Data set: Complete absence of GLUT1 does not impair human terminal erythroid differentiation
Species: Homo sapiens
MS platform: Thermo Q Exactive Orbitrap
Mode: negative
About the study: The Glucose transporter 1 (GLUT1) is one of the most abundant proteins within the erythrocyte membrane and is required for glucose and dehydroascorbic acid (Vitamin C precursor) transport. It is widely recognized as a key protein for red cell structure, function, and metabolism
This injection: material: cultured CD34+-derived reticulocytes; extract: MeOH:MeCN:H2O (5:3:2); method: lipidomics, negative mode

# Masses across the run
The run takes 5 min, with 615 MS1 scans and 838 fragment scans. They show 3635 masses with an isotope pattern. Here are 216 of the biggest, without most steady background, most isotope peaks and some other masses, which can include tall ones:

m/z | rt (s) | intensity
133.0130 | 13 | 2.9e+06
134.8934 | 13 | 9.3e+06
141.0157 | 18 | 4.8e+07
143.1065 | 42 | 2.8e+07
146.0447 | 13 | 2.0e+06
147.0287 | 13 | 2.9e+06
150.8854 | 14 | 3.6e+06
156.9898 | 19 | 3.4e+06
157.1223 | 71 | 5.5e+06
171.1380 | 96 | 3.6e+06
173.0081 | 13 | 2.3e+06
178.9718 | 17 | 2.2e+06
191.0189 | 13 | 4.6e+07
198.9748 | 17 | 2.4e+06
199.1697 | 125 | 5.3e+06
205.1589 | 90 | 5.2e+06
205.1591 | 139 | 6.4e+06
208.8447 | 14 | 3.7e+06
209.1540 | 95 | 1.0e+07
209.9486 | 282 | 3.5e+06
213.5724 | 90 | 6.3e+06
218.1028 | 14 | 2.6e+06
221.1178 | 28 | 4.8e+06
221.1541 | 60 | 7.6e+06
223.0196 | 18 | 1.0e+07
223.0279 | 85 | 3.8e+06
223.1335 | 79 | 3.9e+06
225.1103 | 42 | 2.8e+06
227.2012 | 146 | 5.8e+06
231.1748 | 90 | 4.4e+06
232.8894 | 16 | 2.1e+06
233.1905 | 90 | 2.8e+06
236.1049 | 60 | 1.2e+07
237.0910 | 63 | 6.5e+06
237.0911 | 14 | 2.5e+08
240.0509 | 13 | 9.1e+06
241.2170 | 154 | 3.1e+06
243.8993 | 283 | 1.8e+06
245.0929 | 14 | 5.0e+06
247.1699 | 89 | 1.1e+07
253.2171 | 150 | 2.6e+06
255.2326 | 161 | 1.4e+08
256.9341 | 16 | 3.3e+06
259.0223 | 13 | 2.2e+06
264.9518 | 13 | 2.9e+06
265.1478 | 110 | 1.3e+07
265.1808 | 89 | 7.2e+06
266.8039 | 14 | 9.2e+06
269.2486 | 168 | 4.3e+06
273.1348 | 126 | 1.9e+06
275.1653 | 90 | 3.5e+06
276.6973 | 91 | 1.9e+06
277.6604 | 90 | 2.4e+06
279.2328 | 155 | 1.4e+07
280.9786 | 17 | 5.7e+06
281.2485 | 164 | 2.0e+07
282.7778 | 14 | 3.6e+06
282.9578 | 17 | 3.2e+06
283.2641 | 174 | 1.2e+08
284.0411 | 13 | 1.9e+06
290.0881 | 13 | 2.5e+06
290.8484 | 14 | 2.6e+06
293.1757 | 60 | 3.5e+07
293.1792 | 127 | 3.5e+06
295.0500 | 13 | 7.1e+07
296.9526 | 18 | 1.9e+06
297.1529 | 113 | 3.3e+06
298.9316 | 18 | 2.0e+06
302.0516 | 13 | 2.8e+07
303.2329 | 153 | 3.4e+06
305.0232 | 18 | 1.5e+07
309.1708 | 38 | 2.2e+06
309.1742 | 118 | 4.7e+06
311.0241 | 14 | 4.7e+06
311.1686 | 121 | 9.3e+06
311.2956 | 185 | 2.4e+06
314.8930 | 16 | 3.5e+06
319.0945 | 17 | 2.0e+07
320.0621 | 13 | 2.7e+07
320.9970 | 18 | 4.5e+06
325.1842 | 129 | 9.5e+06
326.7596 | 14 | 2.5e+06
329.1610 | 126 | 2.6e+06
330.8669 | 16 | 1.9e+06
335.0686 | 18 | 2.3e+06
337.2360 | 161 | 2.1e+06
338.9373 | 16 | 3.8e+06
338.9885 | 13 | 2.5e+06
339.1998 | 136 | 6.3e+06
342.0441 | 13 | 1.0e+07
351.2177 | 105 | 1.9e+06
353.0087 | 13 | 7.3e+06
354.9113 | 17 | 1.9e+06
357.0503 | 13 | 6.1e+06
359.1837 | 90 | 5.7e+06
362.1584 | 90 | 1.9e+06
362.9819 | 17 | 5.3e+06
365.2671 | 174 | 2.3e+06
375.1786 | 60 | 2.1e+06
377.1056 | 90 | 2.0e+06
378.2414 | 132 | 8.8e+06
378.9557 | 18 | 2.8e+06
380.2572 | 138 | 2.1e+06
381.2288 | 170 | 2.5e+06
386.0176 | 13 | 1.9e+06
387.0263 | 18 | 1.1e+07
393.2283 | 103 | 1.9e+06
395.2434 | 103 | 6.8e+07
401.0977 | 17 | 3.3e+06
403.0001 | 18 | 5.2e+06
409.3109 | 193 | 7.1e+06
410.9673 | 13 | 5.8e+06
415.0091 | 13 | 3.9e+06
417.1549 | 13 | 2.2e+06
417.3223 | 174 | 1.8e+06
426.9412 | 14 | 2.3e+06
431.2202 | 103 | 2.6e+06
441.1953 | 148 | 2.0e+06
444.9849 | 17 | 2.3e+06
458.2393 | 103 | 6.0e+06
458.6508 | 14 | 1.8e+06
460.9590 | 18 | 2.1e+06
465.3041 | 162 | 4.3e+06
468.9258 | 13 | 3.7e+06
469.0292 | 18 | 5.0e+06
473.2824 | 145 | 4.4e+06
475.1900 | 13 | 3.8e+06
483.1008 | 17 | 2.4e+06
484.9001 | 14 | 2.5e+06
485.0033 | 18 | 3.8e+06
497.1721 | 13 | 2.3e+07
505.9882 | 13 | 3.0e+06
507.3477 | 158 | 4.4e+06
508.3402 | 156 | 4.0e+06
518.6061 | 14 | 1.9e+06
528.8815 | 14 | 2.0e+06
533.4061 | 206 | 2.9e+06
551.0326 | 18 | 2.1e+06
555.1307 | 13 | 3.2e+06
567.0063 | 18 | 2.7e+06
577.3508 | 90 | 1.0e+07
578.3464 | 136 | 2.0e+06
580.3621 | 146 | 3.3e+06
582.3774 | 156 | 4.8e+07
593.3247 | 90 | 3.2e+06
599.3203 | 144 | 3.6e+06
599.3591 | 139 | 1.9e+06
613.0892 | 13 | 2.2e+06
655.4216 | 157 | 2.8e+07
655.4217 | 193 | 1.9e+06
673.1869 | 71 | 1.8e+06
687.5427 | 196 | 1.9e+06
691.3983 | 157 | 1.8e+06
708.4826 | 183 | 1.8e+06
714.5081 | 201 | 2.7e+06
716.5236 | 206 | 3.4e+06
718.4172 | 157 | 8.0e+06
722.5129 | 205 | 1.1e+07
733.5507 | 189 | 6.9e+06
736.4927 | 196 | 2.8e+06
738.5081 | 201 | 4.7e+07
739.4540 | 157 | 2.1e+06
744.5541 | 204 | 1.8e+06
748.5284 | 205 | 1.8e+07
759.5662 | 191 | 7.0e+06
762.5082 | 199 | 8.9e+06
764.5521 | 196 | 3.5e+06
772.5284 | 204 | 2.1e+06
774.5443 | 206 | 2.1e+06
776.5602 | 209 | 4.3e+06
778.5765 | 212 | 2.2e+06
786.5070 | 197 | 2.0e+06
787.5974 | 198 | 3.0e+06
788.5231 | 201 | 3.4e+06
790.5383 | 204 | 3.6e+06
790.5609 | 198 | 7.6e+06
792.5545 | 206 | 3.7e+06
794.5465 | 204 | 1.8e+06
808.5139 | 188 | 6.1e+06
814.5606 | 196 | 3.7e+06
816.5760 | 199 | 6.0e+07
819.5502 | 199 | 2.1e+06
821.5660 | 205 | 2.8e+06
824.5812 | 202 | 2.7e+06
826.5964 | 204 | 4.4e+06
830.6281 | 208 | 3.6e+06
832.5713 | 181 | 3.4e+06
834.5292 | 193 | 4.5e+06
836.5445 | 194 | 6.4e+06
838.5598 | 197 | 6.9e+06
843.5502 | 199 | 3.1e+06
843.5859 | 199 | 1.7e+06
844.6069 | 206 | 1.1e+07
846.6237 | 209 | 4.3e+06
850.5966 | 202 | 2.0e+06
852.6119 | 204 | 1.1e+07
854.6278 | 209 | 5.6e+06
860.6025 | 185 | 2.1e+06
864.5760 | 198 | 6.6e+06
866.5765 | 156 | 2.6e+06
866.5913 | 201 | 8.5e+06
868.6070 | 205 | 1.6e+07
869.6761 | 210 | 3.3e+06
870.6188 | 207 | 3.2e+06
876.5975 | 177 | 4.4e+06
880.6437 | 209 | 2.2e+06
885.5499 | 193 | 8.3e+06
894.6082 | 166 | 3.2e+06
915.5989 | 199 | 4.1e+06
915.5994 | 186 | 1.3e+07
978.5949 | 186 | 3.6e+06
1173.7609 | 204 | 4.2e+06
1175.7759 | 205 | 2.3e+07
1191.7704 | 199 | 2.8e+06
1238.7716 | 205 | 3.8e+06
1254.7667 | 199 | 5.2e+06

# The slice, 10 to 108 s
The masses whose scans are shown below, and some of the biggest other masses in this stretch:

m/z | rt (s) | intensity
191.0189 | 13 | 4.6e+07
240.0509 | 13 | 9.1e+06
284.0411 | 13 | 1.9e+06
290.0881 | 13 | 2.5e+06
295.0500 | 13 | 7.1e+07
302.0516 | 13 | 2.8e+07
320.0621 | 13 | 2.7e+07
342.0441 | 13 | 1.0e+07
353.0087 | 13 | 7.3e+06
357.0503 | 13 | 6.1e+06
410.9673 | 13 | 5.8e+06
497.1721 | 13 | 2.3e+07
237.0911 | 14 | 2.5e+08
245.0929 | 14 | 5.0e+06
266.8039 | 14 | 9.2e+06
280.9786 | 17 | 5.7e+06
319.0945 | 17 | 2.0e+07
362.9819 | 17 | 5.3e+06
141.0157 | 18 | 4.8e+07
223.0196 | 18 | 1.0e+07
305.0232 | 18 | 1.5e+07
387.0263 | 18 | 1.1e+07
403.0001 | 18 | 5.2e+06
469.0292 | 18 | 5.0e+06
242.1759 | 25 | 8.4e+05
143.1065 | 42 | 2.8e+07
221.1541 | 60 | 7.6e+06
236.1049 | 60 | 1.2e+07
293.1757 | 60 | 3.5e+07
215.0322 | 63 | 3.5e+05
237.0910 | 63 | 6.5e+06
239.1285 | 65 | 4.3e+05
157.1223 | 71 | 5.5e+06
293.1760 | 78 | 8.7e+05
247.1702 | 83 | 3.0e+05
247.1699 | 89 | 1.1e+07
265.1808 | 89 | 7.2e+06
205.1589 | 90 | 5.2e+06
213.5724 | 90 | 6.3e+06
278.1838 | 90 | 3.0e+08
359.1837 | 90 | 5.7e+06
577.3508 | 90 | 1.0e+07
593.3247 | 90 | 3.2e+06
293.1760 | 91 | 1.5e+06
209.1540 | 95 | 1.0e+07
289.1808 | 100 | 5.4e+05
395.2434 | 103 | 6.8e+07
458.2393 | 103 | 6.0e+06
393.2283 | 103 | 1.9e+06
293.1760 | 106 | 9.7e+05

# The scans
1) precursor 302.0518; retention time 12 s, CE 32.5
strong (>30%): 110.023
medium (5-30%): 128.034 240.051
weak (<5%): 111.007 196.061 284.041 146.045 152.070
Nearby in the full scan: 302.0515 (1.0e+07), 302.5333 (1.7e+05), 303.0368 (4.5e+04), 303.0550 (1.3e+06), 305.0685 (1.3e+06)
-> C11H12NO9-; most likely C11H13NO9 as [M-H]-. No structure assigned. Estimated probability 0.98. Class: Carboxylic acids and derivatives.
Chance of each structure for C11H13NO9 [M-H]-: 12% O=C(O)CCC(C(=O)O)N1C(=O)CC(O)(CC(=O)O)C1=O; 11% O=C(O)C=C(CC(=O)NC(CCC(=O)O)C(=O)O)C(=O)O (in silico); 77% something else
Peak assignments: 110.023: C5H4NO2-; 128.034: C5H6NO3-; 240.051: C10H10NO6- loss of CH2O3

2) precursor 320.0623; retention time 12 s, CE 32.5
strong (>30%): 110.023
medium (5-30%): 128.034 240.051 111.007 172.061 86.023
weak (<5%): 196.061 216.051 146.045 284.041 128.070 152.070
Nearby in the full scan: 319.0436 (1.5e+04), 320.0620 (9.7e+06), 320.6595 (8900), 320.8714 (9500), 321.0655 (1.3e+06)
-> Ion formula C11H14NO10-; adduct and structure open. Another ion of the same compound would help confirm this. Estimated probability 0.94.
Peak assignments: 110.023: C5H4NO2-; 111.007: C5H3O3-; 128.034: C5H6NO3-; 172.061: C7H10NO4-; 196.061: C9H10NO4-; 216.051: C8H10NO6-; 240.051: C10H10NO6- loss of CH4O4

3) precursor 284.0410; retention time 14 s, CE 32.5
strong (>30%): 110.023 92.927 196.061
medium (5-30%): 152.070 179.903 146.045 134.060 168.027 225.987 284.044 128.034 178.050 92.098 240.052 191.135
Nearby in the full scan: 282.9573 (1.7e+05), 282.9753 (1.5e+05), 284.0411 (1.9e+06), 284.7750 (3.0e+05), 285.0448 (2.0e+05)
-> Ion formula C11H10NO8-; adduct and structure open. Another ion of the same compound would help confirm this. Estimated probability 0.96.
Peak assignments: 110.023: C5H4NO2-; 128.034: C5H6NO3-; 134.060: C8H8NO-; 152.070: C8H10NO2-; 178.050: C9H8NO3-; 196.061: C9H10NO4- loss of C2O4

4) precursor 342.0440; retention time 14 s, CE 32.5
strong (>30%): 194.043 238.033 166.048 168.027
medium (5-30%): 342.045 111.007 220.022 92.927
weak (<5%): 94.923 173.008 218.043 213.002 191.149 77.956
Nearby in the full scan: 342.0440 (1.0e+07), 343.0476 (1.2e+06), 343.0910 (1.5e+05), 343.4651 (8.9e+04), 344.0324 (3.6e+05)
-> C11H13NNaO10-; most likely C11H15NO10 as [M+Na-2H]-. No structure assigned. Another ion of the same compound would help confirm this. Estimated probability 0.93.
Peak assignments: 111.007: C5H3O3-; 166.048: C6H9NNaO3-; 168.027: C5H7NNaO4-; 194.043: C7H9NNaO4-; 220.022: C8H7NNaO5-; 238.033: C8H9NNaO6-; 342.045: C11H13NNaO10- (precursor)

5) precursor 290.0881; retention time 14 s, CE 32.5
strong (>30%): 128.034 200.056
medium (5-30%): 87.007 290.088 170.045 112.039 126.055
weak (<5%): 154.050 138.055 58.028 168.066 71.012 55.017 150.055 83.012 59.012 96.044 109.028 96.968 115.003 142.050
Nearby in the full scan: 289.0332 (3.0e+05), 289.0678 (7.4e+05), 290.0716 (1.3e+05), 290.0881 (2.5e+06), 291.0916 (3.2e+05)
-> C11H16NO8-; most likely C11H17NO8 as [M-H]-. No structure assigned. Estimated probability 0.94. Class: Carboxylic acids and derivatives.
Peak assignments: 126.055: C6H8NO2-; 128.034: C5H6NO3-; 138.055: C7H8NO2-; 154.050: C7H8NO3-; 168.066: C8H10NO3-; 170.045: C7H8NO4-; 200.056: C8H10NO5- loss of C3H6O3; 290.088: C11H16NO8- (precursor)

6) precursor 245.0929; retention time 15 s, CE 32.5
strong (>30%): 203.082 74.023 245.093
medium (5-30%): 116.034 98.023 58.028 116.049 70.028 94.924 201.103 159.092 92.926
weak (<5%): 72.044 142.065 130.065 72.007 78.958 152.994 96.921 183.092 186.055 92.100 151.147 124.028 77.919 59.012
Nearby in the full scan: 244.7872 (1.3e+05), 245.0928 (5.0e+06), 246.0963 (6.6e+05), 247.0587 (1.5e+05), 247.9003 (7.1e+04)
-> [M-H]-, C13H14N2O3, c1[nH]c2ccccc2c1CC(NC(C)=O)C(=O)O, N-Acetyltryptophan [level 2]. Belongs to Organic acids and derivatives / Carboxylic acids and derivatives.
Peak assignments: 116.034: C4H6NO3- (piece *C(NC(C)=O)C(=O)O); 142.065: C10H8N-; 159.092: C10H11N2- loss of C3H2O3; 183.092: C12H11N2- loss of CH2O3; 186.055: C11H8NO2- (piece *C(Cc1c[nH]c2ccccc12)C(=O)O); 201.103: C12H13N2O- loss of CO2; 203.082: C11H11N2O2- loss of C2H2O; 245.093: C13H13N2O3- (precursor)

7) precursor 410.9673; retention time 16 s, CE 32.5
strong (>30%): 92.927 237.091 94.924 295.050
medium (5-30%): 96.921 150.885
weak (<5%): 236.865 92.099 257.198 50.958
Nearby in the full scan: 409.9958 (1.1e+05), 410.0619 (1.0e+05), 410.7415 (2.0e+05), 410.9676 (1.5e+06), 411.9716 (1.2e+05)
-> Likely inorganic or metal-containing ion. Estimated probability 0.80.

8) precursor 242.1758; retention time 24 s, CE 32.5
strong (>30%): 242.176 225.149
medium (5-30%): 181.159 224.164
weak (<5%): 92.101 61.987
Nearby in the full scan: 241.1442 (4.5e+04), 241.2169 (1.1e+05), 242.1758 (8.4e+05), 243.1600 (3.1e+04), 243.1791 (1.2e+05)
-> C13H24NO3-; most likely C13H25NO3 as [M-H]-. No structure assigned. Estimated probability 1.00. Class: Fatty Acyls.
Chance of each structure for C13H25NO3 [M-H]-: 17% 13-amino-13-oxotridecanoic acid, NC(=O)CCCCCCCCCCCC(=O)O (in silico); 83% something else
Peak assignments: 181.159: C12H21O- loss of CH3NO2; 224.164: C13H22NO2- loss of H2O; 225.149: C13H21O3- loss of NH3; 242.176: C13H24NO3- (precursor)

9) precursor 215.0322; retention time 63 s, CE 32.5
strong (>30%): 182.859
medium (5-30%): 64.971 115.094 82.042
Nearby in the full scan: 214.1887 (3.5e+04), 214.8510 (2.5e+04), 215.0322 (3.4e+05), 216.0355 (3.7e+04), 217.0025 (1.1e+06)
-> Likely inorganic or metal-containing ion. Estimated probability 0.65.

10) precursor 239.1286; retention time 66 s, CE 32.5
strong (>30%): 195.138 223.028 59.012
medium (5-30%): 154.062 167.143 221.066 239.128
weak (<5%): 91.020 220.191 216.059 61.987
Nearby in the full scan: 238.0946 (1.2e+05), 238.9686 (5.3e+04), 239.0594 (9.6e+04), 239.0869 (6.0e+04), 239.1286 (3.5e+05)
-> C13H19O4-; most likely C13H20O4 as [M-H]-. No structure assigned. This scan alone may not settle the call. Estimated probability 0.92.
Chance of each structure for C13H20O4 [M-H]-: 18% CC(C)CC(=O)C1=C(O)C(CC(C)C)OC1=O; 82% something else
Peak assignments: 154.062: C8H10O3-•; 167.143: C11H19O- loss of C2O3; 195.138: C12H19O2- loss of CO2; 239.128: C13H19O4- (precursor)

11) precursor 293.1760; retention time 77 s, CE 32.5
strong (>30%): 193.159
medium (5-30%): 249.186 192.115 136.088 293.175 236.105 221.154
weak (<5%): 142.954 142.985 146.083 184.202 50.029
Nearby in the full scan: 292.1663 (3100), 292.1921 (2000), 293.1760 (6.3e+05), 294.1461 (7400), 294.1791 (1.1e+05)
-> Ion formula C17H25O4-; adduct and structure open. Estimated probability 0.99.
Peak assignments: 136.088: C9H12O-•; 192.115: C12H16O2-•; 193.159: C13H21O-; 221.154: C14H21O2- loss of C3H4O2; 249.186: C16H25O2- loss of CO2; 293.175: C17H25O4- (precursor)

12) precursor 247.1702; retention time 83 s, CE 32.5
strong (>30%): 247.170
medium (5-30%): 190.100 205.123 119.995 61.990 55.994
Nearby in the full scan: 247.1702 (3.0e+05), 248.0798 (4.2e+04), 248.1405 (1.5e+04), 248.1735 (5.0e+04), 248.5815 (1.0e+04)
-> Ion formula C16H23O2-; adduct and structure open. Estimated probability 0.96.
Peak assignments: 190.100: C12H14O2-•; 205.123: C13H17O2- loss of C3H6; 247.170: C16H23O2- (precursor)

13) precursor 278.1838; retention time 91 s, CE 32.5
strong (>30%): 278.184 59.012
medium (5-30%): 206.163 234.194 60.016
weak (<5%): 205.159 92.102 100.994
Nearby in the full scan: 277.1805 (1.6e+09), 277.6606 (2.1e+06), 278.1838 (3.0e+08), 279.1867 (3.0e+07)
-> Ion formula probably C17H25O3-. What was isolated is the M+1 isotope of that ion.

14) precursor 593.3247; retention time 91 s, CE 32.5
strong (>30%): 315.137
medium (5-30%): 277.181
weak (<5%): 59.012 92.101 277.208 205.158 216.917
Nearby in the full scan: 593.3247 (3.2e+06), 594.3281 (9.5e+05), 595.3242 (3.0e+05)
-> Formula only (level 4): C32H51O8P, [M-H]-.
Peak assignments: 277.181: C17H25O3-; 315.137: C22H19O2-

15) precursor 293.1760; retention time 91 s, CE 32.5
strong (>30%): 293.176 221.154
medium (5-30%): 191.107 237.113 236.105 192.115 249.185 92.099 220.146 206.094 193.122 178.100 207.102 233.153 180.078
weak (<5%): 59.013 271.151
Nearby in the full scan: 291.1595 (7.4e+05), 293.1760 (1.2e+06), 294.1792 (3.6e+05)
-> Ion formula C17H25O4-; adduct and structure open. Estimated probability 1.00.
Peak assignments: 59.013: C2H3O2-; 178.100: C11H14O2-•; 180.078: C10H12O3-•; 191.107: C12H15O2-; 192.115: C12H16O2-•; 193.122: C12H17O2-; 206.094: C12H14O3-•; 207.102: C12H15O3- loss of C5H10O; 220.146: C14H20O2-•; 221.154: C14H21O2- loss of C3H4O2; 233.153: C15H21O2- loss of C2H4O2; 236.105: C13H16O4-•; 237.113: C13H17O4- loss of C4H8; 249.185: C16H25O2- loss of CO2; 293.176: C17H25O4- (precursor)

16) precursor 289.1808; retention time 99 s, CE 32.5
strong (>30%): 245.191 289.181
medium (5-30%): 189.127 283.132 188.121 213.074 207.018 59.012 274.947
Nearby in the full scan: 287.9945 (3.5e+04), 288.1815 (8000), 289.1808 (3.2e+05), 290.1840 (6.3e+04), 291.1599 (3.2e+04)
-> C18H25O3-; most likely C18H26O3 as [M-H]-. No structure assigned. Estimated probability 0.94.
Chance of each structure for C18H26O3 [M-H]-: 5% CC(C)(C)CC1=CC(=CC(=O)O)C=C(CC(C)(C)C)C1=O; 4% 4-(3,5-ditert-butyl-4-hydroxyphenyl)but-3-enoic acid, CC(C)(C)c1cc(C=CCC(=O)O)cc(C(C)(C)C)c1O; 3% CCC(C(=O)O)=C1C=C(C(C)(C)C)C(=O)C(C(C)(C)C)=C1; 88% something else
Peak assignments: 188.121: C13H16O-•; 189.127: C13H17O-; 245.191: C17H25O- loss of CO2; 289.181: C18H25O3- (precursor)

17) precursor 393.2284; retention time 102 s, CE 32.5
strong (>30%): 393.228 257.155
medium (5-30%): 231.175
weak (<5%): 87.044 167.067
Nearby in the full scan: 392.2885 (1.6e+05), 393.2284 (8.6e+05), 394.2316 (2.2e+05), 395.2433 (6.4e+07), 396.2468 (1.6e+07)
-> C22H33O6-; most likely C22H34O6 as [M-H]-. No structure assigned. Estimated probability 0.98. Class: Cinnamic acids and derivatives.
Chance of each structure for C22H34O6 [M-H]-: 22% CC(C)(C)c1cc(C=CC(=O)OCC(CO)(CO)CO)cc(C(C)(C)C)c1O (in silico); 78% something else
Peak assignments: 231.175: C16H23O-; 257.155: C17H21O2-; 393.228: C22H33O6- (precursor)

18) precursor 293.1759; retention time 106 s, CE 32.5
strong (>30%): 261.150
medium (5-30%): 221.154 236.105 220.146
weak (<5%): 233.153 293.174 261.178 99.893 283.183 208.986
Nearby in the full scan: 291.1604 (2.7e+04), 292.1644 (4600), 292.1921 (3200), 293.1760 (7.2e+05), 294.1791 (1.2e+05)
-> Ion formula C17H25O4-; adduct and structure open. Estimated probability 1.00.
Peak assignments: 221.154: C14H21O2- loss of C3H4O2; 233.153: C15H21O2- loss of C2H4O2; 261.150: C16H21O3- loss of CH4O; 293.174: C17H25O4- (precursor)

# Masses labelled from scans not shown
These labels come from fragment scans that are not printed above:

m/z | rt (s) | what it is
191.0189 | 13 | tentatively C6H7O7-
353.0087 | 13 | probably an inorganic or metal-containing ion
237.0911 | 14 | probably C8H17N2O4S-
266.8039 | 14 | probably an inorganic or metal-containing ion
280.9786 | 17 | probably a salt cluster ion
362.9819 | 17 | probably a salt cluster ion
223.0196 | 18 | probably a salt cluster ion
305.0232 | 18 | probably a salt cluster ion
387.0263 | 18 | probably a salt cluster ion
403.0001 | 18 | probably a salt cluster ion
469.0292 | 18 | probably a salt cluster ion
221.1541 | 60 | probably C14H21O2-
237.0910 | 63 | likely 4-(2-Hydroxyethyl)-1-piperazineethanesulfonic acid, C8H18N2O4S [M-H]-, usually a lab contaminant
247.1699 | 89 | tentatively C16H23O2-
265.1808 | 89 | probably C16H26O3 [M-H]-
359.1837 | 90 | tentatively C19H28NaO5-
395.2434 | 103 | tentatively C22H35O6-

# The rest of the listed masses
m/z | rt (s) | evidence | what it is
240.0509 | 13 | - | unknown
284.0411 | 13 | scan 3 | probably C11H10NO8-
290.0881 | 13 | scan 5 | probably C11H17NO8 [M-H]-
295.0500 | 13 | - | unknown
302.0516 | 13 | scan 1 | probably C11H13NO9 [M-H]-
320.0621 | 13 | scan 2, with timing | probably [M-H]- of the molecule that gives 342.0441 (C11H15NO10)
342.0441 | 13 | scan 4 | probably C11H15NO10 [M+Na-2H]-
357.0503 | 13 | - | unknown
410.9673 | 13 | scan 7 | probably an inorganic or metal-containing ion
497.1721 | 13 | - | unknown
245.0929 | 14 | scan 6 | putatively N-Acetyltryptophan, C13H14N2O3 [M-H]-
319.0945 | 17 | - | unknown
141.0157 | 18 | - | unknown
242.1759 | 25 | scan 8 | probably C13H25NO3 [M-H]-
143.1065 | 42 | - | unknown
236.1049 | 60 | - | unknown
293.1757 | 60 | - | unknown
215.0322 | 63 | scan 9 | probably an inorganic or metal-containing ion
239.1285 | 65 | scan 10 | probably C13H20O4 [M-H]-
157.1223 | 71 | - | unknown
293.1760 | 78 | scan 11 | C17H25O4-
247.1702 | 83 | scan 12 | C16H23O2-
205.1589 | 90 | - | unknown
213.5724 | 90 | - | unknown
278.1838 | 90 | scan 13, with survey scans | probably an isotope peak of 277.1805
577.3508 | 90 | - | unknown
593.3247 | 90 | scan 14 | probably C32H51O8P [M-H]-
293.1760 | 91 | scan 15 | C17H25O4-
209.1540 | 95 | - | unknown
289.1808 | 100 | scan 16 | probably C18H26O3 [M-H]-
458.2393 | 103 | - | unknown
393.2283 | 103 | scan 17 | probably C22H34O6 [M-H]-
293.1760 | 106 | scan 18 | C17H25O4-

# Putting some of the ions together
- At 13 s, 2 masses probably come from one molecule, C11H15NO10: 342.0441 [M+Na-2H]- and 320.0621 [M-H]-.